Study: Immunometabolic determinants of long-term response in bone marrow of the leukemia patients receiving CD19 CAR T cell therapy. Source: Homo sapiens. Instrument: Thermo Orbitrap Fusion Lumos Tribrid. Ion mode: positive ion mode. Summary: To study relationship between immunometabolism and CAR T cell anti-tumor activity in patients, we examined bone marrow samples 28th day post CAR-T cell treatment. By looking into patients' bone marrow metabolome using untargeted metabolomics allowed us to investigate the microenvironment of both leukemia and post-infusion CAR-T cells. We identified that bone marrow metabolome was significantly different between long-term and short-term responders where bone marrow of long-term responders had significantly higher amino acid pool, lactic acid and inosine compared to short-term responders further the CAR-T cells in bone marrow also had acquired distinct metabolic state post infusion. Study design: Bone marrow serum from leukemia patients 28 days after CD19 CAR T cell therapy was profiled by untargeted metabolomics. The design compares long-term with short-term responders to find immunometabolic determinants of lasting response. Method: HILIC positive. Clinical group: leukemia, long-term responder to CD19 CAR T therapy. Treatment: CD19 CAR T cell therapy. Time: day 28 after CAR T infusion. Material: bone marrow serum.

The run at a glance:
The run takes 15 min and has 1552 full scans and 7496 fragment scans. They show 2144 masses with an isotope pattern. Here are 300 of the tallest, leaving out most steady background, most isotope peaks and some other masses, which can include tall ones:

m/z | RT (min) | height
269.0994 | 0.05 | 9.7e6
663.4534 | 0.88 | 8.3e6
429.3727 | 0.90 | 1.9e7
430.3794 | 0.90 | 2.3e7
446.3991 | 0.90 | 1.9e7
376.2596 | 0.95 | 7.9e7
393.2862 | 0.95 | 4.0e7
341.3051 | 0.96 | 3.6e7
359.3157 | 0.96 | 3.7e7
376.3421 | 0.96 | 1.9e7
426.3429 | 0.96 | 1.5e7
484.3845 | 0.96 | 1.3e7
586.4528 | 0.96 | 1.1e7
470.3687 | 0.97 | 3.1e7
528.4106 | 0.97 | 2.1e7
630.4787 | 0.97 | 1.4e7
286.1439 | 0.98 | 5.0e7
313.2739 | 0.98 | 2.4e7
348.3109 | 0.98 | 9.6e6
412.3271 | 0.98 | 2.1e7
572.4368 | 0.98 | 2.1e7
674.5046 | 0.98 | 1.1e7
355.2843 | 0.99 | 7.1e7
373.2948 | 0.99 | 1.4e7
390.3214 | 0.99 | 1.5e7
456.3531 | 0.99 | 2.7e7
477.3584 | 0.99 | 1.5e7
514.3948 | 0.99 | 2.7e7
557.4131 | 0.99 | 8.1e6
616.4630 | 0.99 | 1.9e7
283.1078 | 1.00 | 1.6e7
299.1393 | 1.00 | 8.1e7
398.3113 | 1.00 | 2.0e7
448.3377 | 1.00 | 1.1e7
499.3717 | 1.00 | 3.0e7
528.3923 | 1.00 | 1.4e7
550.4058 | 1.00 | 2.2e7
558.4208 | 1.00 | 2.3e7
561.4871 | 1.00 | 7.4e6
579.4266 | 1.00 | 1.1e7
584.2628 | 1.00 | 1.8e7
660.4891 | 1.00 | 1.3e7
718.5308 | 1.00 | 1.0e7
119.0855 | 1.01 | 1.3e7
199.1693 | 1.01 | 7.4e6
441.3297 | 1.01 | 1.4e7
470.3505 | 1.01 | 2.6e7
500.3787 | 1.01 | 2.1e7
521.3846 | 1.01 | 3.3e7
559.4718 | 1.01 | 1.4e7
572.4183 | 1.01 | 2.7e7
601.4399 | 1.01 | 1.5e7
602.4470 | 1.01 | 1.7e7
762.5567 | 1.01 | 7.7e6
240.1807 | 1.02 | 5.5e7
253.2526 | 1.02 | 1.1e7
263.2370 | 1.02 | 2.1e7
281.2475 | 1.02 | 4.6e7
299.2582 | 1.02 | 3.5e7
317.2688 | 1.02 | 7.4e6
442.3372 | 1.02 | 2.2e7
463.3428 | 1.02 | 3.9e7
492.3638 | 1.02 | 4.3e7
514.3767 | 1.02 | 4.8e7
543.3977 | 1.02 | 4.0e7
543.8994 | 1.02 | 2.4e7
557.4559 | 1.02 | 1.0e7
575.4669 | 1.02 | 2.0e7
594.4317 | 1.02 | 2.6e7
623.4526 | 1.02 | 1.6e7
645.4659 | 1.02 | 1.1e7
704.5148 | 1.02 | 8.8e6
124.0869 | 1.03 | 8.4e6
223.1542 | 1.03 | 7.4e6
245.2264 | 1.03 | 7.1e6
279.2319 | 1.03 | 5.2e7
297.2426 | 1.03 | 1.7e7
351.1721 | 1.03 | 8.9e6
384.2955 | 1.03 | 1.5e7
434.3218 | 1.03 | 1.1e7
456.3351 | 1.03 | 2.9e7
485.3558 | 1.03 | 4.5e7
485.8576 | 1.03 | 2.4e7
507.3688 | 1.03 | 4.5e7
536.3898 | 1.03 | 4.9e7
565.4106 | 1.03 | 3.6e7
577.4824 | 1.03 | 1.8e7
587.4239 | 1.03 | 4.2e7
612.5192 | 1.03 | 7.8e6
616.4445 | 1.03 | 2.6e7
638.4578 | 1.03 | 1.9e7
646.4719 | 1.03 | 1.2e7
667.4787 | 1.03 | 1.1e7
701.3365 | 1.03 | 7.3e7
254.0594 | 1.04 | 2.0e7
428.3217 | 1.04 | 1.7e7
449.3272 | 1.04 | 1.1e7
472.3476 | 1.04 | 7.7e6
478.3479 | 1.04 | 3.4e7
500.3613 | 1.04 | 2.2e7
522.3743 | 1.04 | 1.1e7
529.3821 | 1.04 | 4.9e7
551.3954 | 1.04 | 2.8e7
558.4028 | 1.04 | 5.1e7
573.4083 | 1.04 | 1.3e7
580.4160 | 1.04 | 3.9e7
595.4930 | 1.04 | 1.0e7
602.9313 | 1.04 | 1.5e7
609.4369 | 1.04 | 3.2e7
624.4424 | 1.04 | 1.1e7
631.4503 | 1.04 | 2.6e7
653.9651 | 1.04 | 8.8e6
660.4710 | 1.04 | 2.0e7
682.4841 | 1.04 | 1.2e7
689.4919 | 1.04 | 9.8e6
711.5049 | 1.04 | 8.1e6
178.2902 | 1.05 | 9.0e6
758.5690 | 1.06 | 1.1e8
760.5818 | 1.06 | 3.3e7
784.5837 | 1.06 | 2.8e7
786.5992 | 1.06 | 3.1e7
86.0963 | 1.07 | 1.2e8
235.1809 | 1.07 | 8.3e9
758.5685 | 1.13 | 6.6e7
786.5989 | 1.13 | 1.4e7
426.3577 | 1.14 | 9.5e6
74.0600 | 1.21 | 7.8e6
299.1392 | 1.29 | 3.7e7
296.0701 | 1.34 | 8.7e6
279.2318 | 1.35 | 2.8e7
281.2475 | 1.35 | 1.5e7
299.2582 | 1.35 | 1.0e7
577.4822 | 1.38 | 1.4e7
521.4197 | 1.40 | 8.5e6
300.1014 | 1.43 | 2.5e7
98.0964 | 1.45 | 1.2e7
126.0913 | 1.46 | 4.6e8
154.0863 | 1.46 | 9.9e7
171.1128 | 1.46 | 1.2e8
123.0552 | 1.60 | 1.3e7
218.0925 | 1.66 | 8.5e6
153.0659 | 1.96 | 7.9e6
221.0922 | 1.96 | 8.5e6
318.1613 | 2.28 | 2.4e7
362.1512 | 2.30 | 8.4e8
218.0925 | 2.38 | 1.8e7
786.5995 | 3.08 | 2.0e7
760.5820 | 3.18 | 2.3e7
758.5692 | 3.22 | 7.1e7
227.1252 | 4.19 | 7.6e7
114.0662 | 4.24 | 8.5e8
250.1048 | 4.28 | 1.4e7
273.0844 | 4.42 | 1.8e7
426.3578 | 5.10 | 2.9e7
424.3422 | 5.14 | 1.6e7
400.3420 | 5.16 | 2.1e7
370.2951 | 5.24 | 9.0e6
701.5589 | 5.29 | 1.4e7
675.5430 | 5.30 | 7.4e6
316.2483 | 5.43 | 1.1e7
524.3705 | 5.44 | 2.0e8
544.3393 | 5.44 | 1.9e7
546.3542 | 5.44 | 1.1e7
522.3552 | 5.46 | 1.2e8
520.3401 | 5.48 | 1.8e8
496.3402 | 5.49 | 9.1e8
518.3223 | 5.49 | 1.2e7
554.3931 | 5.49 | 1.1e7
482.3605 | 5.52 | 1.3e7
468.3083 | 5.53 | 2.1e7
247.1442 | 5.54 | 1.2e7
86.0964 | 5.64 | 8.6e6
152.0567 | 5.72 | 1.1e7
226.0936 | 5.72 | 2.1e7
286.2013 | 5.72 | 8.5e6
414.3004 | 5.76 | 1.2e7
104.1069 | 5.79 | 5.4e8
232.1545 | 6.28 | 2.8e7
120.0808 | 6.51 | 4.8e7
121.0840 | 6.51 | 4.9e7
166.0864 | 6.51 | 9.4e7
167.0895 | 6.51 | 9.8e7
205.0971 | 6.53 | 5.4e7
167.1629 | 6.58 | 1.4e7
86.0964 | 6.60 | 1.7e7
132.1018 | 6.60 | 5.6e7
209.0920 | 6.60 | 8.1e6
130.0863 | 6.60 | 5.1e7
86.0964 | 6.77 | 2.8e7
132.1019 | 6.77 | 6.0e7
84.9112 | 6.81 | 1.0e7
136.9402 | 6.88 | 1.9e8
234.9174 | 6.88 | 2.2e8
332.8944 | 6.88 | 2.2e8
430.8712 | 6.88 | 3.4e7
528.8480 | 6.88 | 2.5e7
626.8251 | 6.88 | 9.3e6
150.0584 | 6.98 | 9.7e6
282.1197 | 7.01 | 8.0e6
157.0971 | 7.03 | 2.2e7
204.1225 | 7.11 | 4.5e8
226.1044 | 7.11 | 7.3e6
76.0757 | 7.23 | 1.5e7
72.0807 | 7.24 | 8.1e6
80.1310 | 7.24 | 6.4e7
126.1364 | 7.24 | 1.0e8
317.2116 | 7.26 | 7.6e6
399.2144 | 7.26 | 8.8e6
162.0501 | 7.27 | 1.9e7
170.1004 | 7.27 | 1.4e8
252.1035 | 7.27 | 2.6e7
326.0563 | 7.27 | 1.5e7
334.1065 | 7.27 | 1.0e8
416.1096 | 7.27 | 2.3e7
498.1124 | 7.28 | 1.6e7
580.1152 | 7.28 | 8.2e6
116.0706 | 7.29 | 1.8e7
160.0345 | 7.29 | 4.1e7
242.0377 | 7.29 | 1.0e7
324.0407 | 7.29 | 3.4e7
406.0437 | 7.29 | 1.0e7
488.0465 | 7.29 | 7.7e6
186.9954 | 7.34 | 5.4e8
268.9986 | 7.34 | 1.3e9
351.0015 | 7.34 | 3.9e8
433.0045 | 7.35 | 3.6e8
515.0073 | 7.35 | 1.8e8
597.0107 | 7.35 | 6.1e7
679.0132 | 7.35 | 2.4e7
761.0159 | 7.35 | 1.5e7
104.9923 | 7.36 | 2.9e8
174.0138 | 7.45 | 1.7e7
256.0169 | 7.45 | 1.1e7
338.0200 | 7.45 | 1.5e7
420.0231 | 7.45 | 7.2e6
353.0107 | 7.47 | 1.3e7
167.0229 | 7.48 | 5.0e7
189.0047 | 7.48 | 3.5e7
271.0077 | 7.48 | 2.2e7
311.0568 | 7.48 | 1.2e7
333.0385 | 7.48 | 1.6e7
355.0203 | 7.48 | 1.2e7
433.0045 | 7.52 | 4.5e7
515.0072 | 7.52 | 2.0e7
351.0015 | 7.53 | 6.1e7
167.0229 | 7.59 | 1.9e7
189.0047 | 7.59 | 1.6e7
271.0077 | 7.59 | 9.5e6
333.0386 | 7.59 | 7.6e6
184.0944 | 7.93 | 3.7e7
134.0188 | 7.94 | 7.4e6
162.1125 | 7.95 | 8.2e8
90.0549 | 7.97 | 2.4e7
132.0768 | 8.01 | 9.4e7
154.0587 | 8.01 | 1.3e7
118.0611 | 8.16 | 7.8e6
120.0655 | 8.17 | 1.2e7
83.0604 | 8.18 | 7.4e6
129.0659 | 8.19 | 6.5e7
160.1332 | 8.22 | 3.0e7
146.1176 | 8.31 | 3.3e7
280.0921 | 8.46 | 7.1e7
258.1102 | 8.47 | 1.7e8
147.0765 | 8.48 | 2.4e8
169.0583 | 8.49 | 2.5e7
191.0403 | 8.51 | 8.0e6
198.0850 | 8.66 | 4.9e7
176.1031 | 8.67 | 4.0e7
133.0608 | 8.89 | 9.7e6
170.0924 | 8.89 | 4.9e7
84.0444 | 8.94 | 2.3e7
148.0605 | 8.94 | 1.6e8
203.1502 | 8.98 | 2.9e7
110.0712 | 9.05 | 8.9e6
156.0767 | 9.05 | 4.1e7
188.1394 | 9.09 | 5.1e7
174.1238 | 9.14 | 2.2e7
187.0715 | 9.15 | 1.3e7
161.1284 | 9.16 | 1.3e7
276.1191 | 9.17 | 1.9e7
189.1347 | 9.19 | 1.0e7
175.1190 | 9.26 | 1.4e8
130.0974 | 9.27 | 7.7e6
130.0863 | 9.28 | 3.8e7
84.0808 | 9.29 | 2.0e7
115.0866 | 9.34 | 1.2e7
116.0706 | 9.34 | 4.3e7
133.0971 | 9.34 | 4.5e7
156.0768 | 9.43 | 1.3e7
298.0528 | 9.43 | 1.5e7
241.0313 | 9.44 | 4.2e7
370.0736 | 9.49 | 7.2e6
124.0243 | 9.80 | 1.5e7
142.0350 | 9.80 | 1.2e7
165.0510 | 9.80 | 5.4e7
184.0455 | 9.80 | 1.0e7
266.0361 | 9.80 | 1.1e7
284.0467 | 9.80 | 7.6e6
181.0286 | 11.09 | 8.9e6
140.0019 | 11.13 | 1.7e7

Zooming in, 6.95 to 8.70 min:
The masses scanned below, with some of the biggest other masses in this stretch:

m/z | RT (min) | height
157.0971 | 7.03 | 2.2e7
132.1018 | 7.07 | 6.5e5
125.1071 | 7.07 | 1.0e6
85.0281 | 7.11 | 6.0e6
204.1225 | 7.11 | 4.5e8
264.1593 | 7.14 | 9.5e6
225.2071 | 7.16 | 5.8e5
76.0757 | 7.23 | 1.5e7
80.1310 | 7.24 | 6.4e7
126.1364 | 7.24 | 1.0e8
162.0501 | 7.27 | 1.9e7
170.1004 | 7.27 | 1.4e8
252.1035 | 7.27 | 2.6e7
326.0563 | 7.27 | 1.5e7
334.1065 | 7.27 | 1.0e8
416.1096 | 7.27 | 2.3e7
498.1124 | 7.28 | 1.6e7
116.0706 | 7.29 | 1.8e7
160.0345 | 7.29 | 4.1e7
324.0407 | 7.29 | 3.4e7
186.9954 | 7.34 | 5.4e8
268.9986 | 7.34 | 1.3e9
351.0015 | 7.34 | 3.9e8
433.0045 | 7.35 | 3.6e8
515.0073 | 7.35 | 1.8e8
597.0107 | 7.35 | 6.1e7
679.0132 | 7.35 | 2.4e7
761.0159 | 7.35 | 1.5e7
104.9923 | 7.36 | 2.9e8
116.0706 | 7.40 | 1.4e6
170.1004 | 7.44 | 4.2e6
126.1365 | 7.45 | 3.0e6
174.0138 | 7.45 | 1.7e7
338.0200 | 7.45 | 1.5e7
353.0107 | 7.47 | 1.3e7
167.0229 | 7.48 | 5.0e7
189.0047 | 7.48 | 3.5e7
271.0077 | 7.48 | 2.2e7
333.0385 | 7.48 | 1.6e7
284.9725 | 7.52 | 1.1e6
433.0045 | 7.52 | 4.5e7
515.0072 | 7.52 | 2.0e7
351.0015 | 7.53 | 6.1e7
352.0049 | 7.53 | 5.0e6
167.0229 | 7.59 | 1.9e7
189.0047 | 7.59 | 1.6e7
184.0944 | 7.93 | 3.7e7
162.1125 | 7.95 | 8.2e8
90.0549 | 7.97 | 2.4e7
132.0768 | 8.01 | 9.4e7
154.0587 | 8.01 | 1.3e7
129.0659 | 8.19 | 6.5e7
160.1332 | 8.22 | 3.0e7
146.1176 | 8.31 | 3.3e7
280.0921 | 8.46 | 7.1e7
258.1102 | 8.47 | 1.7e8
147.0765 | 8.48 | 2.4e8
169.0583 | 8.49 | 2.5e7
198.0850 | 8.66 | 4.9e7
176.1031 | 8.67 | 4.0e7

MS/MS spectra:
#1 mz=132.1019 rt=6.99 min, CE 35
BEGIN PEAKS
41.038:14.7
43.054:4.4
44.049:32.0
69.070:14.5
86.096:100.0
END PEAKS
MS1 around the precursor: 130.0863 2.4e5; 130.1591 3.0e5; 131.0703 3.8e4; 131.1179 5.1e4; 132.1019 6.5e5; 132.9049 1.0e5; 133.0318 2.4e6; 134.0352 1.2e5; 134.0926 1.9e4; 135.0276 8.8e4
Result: Tentative: Leucine (C6H13NO2, [M+H]+), CC(C)CC(N)C(=O)O, or a close isomer. Could also be Norleucine (CCCCC(N)C(=O)O).
Fragment ions:
  86.096 C5H12N+ loss of CH2O2
  69.070 C5H9+ loss of CH5NO2
  44.049 C2H6N+ loss of C4H8O2
  43.054 C3H7+ loss of C3H7NO2
  41.038 C3H5+ loss of C3H9NO2

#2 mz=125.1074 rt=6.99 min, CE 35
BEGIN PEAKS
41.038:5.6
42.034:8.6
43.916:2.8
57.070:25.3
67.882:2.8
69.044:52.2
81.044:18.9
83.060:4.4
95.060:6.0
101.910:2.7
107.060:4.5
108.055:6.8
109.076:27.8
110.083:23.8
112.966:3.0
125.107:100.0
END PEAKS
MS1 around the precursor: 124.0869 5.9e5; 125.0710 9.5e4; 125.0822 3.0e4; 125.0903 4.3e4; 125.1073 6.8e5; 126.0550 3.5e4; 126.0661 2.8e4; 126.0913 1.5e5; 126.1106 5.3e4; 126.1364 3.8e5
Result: Composition C7H13N2+; not identified further.
Fragment ions:
  125.107 precursor
  109.076 C6H9N2+ loss of CH4
  95.060 C5H7N2+ loss of C2H6
  83.060 C4H7N2+ loss of C3H6
  81.044 C4H5N2+ loss of C3H8
  69.044 C3H5N2+ loss of C4H8
  57.070 C4H9+ loss of C3H4N2
  42.034 C2H4N+ loss of C5H9N
  41.038 C3H5+ loss of C4H8N2

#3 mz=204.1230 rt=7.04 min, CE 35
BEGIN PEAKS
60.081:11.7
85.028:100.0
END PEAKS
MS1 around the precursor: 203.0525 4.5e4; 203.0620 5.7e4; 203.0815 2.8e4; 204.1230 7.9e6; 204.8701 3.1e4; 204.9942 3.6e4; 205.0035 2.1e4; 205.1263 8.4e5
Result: Composition C9H18NO4+; not identified further.
Fragment ions:
  85.028 C4H5O2+
  60.081 C3H10N+

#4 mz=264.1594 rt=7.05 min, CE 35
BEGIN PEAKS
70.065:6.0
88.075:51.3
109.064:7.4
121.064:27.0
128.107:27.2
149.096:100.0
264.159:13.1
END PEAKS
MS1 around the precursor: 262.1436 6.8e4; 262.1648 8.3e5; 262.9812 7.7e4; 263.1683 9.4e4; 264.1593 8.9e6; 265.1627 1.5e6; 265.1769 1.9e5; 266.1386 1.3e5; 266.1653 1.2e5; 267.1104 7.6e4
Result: Composition C15H22NO3+; not identified further.
Fragment ions:
  264.159 precursor
  149.096 C10H13O+
  128.107 C7H14NO+
  121.064 C8H9O+
  109.064 C7H9O+
  88.075 C4H10NO+
  70.065 C4H8N+

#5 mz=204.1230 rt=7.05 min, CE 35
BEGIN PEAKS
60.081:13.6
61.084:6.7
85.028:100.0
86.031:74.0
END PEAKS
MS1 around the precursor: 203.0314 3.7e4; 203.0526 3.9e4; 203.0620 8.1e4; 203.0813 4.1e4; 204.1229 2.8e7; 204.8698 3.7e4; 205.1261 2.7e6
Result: Composition C9H18NO4+; not identified further. Class: Fatty Acyls.
Fragment ions:
  85.028 C4H5O2+
  60.081 C3H10N+

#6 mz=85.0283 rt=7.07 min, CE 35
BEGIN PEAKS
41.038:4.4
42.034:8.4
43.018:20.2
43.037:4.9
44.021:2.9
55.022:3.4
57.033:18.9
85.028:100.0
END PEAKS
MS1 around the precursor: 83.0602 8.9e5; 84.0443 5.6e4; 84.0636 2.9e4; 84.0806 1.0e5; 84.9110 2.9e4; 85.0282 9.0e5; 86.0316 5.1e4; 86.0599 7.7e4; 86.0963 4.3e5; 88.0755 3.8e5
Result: Appears at about the same time as scan 3, whose fragments include this mass, so it may be a piece broken off in the ion source. Going by this scan only: Composition C4H5O2+; not identified further. Possibly formed in the source.
Fragment ions:
  85.028 precursor
  57.033 C3H5O+ loss of CO
  43.018 C2H3O+ loss of C2H2O
  41.038 C3H5+ loss of CO2

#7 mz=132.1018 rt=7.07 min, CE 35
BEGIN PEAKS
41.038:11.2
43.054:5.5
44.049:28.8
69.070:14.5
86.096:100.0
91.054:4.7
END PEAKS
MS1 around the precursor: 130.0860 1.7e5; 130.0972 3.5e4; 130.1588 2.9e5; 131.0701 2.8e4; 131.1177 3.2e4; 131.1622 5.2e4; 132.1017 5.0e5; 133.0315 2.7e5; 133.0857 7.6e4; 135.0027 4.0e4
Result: [M+H]+ of C6H13NO2. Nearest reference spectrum Leucine, CC(C)CC(N)C(=O)O; the fit is partial, so an isomer is as likely. Alternative with the same formula: Norleucine (CCCCC(N)C(=O)O).
Fragment ions:
  86.096 C5H12N+ loss of CH2O2
  69.070 C5H9+ loss of CH5NO2
  44.049 C2H6N+ loss of C4H8O2
  43.054 C3H7+ loss of C3H7NO2
  41.038 C3H5+ loss of C3H9NO2

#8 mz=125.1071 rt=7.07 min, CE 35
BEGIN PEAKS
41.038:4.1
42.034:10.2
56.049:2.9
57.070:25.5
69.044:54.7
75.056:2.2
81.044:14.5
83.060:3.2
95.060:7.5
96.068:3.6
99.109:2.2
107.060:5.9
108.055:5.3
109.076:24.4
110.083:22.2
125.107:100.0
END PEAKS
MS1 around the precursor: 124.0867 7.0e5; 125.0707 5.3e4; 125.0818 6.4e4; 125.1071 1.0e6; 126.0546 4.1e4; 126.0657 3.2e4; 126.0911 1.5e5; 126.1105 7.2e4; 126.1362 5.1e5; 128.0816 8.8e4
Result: Composition C7H13N2+; not identified further. Class: Azoles.
Fragment ions:
  125.107 precursor
  109.076 C6H9N2+ loss of CH4
  95.060 C5H7N2+ loss of C2H6
  83.060 C4H7N2+ loss of C3H6
  81.044 C4H5N2+ loss of C3H8
  69.044 C3H5N2+ loss of C4H8
  57.070 C4H9+ loss of C3H4N2
  56.049 C3H6N+ loss of C4H7N
  42.034 C2H4N+ loss of C5H9N
  41.038 C3H5+ loss of C4H8N2

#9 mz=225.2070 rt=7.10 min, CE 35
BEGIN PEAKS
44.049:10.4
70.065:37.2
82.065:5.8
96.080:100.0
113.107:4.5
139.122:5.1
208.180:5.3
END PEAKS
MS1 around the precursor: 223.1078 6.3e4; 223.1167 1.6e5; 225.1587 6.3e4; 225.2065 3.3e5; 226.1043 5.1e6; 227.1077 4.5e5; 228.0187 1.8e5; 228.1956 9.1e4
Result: C12H25N4+; most likely C12H24N4 as [M+H]+. No structure assigned.
Fragment ions:
  208.180 C12H22N3+ loss of NH3
  139.122 C8H15N2+ loss of C4H10N2
  113.107 C6H13N2+
  96.080 C6H10N+
  82.065 C5H8N+
  70.065 C4H8N+
  44.049 C2H6N+
Possible structures for C12H24N4 [M+H]+ (probability):
  CC1CC2NC(C)NC3NC(C)CC(N1)C23: 0.09
  5,12-dimethyl-1,4,8,11-tetrazacyclotetradeca-4,11-diene, CC1=NCCNCCC(C)=NCCNCC1: 0.08
  CC1CC2NC(C)CC3NC(C)CC(N1)N32: 0.07
  other: 0.76

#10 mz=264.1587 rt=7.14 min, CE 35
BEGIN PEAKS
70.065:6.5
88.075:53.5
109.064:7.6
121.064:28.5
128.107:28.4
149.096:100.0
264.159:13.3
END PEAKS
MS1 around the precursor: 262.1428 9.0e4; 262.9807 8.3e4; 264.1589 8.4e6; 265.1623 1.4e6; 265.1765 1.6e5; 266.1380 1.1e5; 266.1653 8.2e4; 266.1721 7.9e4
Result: C15H22NO3+; most likely C15H21NO3 as [M+H]+. No structure assigned. Class: Organooxygen compounds.
Fragment ions:
  264.159 precursor
  149.096 C10H13O+
  128.107 C7H14NO+
  121.064 C8H9O+
  109.064 C7H9O+
  88.075 C4H10NO+
  70.065 C4H8N+
Possible structures for C15H21NO3 [M+H]+ (probability):
  1-(4-methoxyphenyl)-2-methyl-2-morpholin-4-ylpropan-1-one, COc1ccc(C(=O)C(C)(C)N2CCOCC2)cc1: 0.49
  1-(3-methoxyphenyl)-2-methyl-2-morpholin-4-ylpropan-1-one, COc1cccc(C(=O)C(C)(C)N2CCOCC2)c1: 0.26
  other: 0.25

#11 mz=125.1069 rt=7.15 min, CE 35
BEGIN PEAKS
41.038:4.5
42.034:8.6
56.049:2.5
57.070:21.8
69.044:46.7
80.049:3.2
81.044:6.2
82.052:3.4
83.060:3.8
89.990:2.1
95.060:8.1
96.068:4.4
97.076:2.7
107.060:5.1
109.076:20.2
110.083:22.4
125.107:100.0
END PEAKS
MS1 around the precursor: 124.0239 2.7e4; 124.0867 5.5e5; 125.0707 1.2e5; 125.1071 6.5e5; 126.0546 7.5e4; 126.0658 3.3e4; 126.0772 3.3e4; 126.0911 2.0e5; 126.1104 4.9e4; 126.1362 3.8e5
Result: Composition C7H13N2+; not identified further. Class: Azoles.
Fragment ions:
  125.107 precursor
  109.076 C6H9N2+ loss of CH4
  97.076 C5H9N2+ loss of C2H4
  95.060 C5H7N2+ loss of C2H6
  83.060 C4H7N2+ loss of C3H6
  81.044 C4H5N2+ loss of C3H8
  80.049 C5H6N+ loss of C2H7N
  69.044 C3H5N2+ loss of C4H8
  57.070 C4H9+ loss of C3H4N2
  56.049 C3H6N+ loss of C4H7N
  42.034 C2H4N+ loss of C5H9N
  41.038 C3H5+ loss of C4H8N2

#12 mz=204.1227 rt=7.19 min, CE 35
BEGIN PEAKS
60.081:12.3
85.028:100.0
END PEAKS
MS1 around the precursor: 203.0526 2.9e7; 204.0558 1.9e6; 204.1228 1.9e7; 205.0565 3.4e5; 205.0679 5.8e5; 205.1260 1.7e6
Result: Composition C9H18NO4+; not identified further.
Fragment ions:
  85.028 C4H5O2+
  60.081 C3H10N+

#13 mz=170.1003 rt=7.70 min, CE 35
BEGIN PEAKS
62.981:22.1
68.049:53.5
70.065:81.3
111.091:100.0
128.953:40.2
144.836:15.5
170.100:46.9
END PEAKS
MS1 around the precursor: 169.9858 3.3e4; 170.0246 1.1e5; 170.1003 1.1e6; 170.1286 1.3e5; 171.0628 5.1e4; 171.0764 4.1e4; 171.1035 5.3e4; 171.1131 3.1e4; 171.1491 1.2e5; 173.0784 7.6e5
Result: By mass alone: 70.065 C4H8N+, 68.049 C4H6N+. Formula: undetermined. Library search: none.

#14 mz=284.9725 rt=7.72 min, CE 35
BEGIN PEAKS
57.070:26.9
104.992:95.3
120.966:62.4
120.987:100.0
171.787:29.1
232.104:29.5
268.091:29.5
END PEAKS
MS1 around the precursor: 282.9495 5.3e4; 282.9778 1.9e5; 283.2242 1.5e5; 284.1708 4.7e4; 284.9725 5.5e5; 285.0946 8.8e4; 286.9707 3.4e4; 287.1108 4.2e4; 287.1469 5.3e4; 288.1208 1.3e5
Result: Probably not a sample metabolite as such: salt cluster ion, C4H9O8PNa3+.

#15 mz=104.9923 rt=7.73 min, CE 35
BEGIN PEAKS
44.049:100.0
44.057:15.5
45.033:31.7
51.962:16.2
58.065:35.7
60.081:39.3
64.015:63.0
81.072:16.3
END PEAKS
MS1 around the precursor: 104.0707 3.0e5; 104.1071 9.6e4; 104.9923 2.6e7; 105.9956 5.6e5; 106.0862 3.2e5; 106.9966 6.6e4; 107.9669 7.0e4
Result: Formula: undetermined. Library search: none.

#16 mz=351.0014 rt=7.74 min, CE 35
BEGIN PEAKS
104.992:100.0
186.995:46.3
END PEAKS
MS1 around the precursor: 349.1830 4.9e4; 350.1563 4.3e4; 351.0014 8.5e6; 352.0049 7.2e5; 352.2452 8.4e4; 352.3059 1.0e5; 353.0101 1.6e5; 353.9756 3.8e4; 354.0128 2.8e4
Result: Probably not a sample metabolite as such: salt cluster ion, C8H12O8Na5+.

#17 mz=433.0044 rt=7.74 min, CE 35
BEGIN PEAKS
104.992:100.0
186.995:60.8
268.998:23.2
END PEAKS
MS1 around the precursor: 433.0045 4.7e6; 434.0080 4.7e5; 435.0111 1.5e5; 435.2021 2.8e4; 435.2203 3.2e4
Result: Probably not a sample metabolite as such: salt cluster ion, C10H15O10Na6+.

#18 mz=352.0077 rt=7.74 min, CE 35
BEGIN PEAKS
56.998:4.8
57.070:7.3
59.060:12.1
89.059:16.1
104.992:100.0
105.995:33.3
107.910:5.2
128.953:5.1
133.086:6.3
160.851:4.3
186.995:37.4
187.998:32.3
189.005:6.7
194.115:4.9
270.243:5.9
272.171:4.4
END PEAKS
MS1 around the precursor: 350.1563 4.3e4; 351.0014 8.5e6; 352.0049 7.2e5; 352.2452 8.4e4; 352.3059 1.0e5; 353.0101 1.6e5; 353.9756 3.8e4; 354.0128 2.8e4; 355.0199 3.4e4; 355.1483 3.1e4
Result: By mass alone: 133.086 C6H13O3+, 89.059 C4H9O2+, 59.060 C2H7N2+, 57.070 C4H9+. Formula: undetermined. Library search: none.

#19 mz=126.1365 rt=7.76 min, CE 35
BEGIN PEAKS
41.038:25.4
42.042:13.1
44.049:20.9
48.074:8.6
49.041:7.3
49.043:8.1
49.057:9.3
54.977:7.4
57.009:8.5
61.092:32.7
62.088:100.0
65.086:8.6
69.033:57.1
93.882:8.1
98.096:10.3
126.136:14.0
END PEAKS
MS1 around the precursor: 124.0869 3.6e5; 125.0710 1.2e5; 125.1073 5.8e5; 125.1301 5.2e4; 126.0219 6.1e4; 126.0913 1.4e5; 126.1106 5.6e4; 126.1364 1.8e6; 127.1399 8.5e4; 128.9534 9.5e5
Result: Formula: undetermined. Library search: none.

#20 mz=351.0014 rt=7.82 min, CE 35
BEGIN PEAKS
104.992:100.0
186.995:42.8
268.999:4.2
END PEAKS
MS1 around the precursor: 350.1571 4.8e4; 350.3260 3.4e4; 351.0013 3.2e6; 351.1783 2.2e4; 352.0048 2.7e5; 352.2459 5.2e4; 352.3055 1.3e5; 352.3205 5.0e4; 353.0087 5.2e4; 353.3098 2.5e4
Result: Probably not a sample metabolite as such: salt cluster ion, C8H12O8Na5+.

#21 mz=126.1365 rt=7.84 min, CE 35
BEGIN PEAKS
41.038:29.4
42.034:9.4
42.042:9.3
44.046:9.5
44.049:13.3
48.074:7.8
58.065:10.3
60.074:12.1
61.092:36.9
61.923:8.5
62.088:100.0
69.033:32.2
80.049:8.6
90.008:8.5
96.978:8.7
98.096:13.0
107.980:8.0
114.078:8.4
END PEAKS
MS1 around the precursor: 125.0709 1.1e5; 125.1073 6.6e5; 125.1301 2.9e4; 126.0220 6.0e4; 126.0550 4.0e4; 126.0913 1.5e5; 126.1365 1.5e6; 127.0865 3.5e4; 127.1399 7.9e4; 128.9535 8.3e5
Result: Formula: undetermined. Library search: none.

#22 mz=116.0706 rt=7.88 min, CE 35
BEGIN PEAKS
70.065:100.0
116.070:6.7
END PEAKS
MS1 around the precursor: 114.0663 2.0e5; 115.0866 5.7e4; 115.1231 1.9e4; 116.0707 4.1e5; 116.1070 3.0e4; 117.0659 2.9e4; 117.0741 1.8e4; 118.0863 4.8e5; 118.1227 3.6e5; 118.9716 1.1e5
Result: C5H10NO2+; most likely C5H9NO2 as [M+H]+. No structure assigned. Class: Carboxylic acids and derivatives.
Fragment ions:
  116.070 precursor
  70.065 C4H8N+ loss of CH2O2
Possible structures for C5H9NO2 [M+H]+ (probability):
  Proline, O=C(O)C1CCCN1: 0.32
  other: 0.68

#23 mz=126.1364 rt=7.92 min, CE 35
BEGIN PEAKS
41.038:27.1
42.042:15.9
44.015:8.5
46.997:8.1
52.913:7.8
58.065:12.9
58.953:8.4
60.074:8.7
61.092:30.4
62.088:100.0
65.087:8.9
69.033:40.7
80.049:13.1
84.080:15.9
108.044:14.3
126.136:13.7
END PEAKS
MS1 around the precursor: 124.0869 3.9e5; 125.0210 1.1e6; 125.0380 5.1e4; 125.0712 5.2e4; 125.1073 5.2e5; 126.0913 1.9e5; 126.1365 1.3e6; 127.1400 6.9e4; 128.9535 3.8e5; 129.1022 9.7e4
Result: Formula: undetermined. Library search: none.

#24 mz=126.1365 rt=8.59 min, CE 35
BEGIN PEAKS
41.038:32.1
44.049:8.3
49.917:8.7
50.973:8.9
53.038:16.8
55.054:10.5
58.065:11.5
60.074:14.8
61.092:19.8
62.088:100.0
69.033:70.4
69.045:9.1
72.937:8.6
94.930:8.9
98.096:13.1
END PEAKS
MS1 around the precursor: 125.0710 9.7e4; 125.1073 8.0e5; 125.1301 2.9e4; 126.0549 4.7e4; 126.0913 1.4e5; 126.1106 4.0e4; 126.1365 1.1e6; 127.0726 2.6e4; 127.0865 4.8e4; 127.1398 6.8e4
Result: Formula: undetermined. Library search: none.

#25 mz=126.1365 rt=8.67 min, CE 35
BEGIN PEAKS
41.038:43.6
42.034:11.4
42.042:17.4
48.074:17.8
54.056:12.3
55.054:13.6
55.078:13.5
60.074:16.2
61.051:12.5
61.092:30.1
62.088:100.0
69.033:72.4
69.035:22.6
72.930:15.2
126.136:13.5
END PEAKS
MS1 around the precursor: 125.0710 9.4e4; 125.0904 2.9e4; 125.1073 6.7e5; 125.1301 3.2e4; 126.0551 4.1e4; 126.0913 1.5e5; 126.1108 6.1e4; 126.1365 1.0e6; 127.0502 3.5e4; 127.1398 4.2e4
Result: Formula: undetermined. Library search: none.

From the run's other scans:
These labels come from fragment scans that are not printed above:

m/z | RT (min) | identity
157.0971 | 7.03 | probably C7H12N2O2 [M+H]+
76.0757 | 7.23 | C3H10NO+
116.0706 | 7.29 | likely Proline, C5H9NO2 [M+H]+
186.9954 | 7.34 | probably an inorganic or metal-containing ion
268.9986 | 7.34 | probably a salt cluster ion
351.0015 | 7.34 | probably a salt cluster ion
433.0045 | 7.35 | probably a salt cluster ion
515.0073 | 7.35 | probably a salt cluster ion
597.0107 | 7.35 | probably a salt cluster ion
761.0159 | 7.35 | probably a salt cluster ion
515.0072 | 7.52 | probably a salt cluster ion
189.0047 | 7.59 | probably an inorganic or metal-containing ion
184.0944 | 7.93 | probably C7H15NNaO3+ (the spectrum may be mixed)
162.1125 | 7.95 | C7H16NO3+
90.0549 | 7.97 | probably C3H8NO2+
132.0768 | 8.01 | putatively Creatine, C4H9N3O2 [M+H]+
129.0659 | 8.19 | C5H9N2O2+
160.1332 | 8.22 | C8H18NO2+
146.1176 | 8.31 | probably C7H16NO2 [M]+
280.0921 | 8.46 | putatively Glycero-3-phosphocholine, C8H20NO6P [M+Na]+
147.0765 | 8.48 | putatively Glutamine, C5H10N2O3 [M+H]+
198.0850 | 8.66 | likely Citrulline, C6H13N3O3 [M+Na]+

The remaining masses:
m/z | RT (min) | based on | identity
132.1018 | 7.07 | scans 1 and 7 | tentatively Leucine or an isomer, C6H13NO2 [M+H]+
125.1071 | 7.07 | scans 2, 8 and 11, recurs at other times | C7H13N2+ (perhaps background, or a peak's tail)
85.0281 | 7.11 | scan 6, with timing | C4H5O2+, probably an in-source fragment of the molecule that gives 204.1225 (C9H18NO4+)
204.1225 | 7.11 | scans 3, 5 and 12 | C9H18NO4+
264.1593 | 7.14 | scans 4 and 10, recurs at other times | probably C15H21NO3 [M+H]+ (perhaps background, or a peak's tail)
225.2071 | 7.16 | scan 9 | probably C12H24N4 [M+H]+
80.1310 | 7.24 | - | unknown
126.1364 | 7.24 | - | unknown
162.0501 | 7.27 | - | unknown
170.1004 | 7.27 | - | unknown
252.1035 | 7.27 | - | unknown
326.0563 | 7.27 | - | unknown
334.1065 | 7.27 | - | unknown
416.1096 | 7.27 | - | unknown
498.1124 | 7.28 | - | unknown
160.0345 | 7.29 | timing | probably [M+2Na-H]+ of the molecule that gives 116.0706 (likely Proline)
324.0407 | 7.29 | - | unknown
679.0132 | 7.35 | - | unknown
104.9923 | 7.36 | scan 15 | unknown
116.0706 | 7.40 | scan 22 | probably C5H9NO2 [M+H]+
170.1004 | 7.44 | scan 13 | unknown
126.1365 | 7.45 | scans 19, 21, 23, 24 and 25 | unknown
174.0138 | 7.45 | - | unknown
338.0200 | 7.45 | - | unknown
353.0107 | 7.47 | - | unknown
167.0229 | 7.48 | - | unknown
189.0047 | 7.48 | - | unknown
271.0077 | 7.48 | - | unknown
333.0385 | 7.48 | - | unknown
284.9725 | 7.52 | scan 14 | probably a salt cluster ion
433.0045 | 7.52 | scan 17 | probably a salt cluster ion
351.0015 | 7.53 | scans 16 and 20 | probably a salt cluster ion
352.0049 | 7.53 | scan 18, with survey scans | probably an isotope peak of 351.0015
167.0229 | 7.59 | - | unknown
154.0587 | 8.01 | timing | probably [M+Na]+ of the molecule that gives 132.0768 (putatively Creatine)
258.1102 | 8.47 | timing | probably [M+H]+ of the molecule that gives 280.0921 (putatively Glycero-3-phosphocholine)
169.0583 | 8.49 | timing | probably [M+Na]+ of the molecule that gives 147.0765 (putatively Glutamine)
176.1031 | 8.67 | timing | probably [M+H]+ of the molecule that gives 198.0850 (likely Citrulline)

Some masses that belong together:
- At 7.29 min, 2 masses probably come from one molecule, likely Proline (C5H9NO2): 116.0706 [M+H]+ and 160.0345 [M+2Na-H]+.
- At 8.01 min, 2 masses probably come from one molecule, putatively Creatine (C4H9N3O2): 132.0768 [M+H]+ and 154.0587 [M+Na]+.
- At 8.46 min, 2 masses probably come from one molecule, putatively Glycero-3-phosphocholine (C8H20NO6P): 280.0921 [M+Na]+ and 258.1102 [M+H]+.
- At 8.48 min, 2 masses probably come from one molecule, putatively Glutamine (C5H10N2O3): 147.0765 [M+H]+ and 169.0583 [M+Na]+.
- At 8.66 min, 2 masses probably come from one molecule, likely Citrulline (C6H13N3O3): 198.0850 [M+Na]+ and 176.1031 [M+H]+.